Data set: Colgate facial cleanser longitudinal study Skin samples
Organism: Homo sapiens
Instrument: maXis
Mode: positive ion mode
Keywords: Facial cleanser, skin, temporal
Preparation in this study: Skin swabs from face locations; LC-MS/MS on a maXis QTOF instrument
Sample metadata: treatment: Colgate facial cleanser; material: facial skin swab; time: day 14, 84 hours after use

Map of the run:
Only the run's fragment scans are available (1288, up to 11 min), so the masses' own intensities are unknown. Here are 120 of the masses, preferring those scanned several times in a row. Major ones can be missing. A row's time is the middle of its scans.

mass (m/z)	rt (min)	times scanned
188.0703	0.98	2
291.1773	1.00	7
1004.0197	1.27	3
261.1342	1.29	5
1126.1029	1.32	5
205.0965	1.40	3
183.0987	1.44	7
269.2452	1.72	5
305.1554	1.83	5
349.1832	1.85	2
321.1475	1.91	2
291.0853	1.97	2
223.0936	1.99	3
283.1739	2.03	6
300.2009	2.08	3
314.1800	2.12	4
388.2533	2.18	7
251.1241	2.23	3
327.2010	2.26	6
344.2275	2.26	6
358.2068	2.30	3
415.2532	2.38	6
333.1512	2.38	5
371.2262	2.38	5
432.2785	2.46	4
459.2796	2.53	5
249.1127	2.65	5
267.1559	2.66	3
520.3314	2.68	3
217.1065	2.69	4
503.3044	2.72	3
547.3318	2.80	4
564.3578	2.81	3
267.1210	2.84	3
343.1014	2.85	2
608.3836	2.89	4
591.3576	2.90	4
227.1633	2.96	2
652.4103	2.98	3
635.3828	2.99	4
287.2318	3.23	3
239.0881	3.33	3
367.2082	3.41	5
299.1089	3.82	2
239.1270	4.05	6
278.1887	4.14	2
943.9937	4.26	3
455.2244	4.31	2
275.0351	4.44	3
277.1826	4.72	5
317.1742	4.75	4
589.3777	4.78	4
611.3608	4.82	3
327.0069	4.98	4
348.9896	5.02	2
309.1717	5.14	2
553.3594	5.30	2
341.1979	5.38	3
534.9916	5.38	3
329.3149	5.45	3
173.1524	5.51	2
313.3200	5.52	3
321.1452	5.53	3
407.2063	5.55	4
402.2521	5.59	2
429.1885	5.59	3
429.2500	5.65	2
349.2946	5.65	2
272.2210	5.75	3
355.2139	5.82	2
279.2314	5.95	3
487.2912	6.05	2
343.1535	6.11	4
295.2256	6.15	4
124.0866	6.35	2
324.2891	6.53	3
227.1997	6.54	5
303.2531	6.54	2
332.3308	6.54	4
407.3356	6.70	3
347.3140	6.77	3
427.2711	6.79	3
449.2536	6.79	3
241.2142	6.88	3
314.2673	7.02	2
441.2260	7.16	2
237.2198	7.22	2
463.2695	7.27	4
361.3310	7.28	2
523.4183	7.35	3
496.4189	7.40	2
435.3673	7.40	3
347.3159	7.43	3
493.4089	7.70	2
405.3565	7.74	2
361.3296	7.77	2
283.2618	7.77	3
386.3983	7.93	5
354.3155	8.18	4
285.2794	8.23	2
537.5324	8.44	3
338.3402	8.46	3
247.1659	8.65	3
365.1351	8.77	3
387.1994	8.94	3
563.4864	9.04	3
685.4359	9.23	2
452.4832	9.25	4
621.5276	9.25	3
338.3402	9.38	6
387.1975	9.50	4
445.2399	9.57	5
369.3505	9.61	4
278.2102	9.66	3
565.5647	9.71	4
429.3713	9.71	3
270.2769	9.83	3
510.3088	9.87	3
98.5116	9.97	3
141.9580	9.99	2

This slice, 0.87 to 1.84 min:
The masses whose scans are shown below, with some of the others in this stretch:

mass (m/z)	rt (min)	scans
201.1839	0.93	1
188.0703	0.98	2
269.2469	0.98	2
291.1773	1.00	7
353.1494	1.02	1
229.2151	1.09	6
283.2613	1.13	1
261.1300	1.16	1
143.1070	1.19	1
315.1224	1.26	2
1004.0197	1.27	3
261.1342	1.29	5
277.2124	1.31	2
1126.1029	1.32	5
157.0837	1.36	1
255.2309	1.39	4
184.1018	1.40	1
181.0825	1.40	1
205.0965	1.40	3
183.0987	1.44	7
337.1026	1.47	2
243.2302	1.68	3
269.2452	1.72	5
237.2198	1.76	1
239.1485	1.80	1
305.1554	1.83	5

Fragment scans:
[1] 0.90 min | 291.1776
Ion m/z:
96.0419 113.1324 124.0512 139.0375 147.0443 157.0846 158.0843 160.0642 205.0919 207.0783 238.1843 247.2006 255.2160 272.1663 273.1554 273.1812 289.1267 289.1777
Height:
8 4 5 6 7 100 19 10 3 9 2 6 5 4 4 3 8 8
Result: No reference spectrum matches. Tentative formulas, best first: C14H27O6+ 0.11.

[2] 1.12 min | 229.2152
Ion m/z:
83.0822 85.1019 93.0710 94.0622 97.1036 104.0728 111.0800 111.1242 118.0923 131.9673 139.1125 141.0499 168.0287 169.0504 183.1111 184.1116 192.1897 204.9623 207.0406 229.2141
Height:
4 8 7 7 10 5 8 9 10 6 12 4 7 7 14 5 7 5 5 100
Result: Best ion formula, uncertain: C14H29O2+. This scan alone may not settle the call.

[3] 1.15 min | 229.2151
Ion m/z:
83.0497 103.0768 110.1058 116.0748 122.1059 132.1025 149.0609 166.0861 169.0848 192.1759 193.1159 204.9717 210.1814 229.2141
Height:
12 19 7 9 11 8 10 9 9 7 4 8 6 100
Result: Best ion formula, uncertain: C14H29O2+.

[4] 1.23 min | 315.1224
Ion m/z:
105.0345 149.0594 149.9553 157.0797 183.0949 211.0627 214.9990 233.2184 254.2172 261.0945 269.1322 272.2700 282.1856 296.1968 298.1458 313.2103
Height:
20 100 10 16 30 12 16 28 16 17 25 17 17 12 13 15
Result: Ion C18H19O5+, likely [M+H]+ of C18H18O5; structure open.

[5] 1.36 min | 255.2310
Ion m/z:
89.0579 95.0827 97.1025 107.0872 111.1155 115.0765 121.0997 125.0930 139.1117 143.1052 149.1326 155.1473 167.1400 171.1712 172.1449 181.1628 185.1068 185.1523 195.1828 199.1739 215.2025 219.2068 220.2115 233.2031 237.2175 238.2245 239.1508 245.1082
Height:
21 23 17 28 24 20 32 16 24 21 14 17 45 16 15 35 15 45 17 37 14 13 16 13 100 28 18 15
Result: Composition C16H31O2+; not identified further. Much of the strong signal is not assigned to this ion.

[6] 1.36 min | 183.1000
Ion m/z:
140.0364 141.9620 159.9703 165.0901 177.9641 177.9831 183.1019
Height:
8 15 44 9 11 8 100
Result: Likely inorganic or metal-containing ion.

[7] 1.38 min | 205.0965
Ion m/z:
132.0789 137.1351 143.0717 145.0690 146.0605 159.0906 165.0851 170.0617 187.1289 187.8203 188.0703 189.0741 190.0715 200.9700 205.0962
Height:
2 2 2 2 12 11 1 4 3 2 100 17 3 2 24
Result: Likely Tryptophan, NC(Cc1c[nH]c2ccccc12)C(=O)O (C11H12N2O2, [M+H]+). Class: Indoles and derivatives.
Chance of each structure for C11H12N2O2 [M+H]+: Tryptophan, NC(Cc1c[nH]c2ccccc12)C(=O)O (81%); not listed (19%)
Fragment ions: 146.0605 = C9H8NO+; 159.0906 = C10H11N2+ tryptophan immonium; 188.0703 = C11H10NO2+; 205.0962 = precursor

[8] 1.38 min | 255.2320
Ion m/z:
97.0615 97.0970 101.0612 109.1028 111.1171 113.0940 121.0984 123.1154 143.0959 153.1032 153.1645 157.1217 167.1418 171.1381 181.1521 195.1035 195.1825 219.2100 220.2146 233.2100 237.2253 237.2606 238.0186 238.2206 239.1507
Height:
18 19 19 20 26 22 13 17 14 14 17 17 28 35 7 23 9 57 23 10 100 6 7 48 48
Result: Ion C16H31O2+, likely [M+H]+ of C16H30O2; structure open.

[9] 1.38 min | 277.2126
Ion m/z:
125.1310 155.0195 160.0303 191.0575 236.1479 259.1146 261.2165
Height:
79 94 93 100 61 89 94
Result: Composition C16H30NaO2+; not identified further. This ion alone may not settle the call.

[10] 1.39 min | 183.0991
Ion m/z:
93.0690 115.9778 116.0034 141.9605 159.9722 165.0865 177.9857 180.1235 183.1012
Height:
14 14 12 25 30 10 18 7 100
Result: Likely inorganic or metal-containing ion. This scan alone may not settle the call.

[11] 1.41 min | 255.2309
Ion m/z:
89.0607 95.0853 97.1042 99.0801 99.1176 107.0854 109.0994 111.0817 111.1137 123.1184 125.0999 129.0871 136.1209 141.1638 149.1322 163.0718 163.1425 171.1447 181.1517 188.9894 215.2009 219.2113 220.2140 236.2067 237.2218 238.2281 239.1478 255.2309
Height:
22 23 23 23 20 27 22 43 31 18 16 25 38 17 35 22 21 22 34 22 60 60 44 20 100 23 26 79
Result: Composition C16H31O2+; not identified further.

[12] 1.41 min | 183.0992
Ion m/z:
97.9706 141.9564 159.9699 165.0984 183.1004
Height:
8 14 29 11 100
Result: Likely inorganic or metal-containing ion. This scan alone may not settle the call.

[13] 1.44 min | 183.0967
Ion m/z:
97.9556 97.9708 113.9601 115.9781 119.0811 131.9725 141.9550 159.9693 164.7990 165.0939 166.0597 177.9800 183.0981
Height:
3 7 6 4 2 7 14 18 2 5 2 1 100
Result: Likely inorganic or metal-containing ion.

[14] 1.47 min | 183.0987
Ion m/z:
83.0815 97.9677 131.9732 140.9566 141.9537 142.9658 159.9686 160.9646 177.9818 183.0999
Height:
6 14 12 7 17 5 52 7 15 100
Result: Likely inorganic or metal-containing ion.

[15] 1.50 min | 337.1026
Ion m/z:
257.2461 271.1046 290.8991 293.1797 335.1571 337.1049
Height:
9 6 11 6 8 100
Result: Best ion formula, uncertain: C18H18NaO5+. This ion alone may not settle the call.

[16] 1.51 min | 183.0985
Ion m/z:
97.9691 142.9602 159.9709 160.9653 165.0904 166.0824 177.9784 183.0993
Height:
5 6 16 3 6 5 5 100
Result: Likely inorganic or metal-containing ion. This scan alone may not settle the call.

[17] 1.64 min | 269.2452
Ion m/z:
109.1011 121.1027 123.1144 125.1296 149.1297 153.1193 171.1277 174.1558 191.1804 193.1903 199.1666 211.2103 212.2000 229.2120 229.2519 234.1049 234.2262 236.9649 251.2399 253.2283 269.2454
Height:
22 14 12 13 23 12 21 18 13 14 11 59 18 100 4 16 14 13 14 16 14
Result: Best ion formula, uncertain: C17H33O2+. This scan alone may not settle the call. Much of the strong signal is not assigned to this ion.

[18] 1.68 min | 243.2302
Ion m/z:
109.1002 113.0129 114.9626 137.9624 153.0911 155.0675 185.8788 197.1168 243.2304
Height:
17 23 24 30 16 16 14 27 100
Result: Best ion formula, uncertain: C15H31O2+. This scan alone may not settle the call. Much of the strong signal is not assigned to this ion.

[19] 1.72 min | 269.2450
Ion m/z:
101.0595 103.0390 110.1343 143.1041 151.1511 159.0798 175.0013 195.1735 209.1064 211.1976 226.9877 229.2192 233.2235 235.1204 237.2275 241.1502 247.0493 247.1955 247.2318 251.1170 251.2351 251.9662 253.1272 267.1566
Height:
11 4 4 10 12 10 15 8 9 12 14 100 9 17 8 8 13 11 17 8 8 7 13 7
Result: Best ion formula, uncertain: C17H33O2+. This scan alone may not settle the call. Much of the strong signal is not assigned to this ion.

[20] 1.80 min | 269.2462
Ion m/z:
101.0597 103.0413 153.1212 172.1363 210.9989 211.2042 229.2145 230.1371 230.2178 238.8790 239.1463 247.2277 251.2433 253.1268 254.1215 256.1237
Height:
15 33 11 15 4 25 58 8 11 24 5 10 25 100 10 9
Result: Best ion formula, uncertain: C17H33O2+. This scan alone may not settle the call. Much of the strong signal is not assigned to this ion.

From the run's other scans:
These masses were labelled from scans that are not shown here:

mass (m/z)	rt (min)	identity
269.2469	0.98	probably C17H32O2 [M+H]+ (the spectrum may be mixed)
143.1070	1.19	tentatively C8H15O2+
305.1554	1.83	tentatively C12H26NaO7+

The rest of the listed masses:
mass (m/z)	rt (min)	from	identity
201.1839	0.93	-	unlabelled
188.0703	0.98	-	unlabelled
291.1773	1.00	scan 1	unlabelled
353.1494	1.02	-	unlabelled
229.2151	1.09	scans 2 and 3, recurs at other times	tentatively C14H29O2+ (perhaps background, or a peak's tail)
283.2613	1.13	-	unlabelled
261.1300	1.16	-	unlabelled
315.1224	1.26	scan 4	probably C18H18O5 [M+H]+
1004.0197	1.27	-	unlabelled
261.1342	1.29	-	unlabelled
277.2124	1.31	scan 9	probably C16H30NaO2+
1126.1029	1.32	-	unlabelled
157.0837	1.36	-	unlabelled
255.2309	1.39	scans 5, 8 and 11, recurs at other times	probably C16H30O2 [M+H]+ (perhaps background, or a peak's tail)
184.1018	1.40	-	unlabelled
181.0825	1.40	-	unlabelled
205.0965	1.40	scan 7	likely Tryptophan, C11H12N2O2 [M+H]+
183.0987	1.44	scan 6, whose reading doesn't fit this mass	unlabelled
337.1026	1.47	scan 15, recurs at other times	tentatively C18H18NaO5+ (perhaps background, or a peak's tail)
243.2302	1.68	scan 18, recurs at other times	tentatively C15H31O2+ (the spectrum may be mixed) (perhaps background, or a peak's tail)
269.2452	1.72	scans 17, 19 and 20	tentatively C17H33O2+ (the spectrum may be mixed)
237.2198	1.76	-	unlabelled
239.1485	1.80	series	probably an ethoxylated polymer, in a series 44.026 Da apart in neutral mass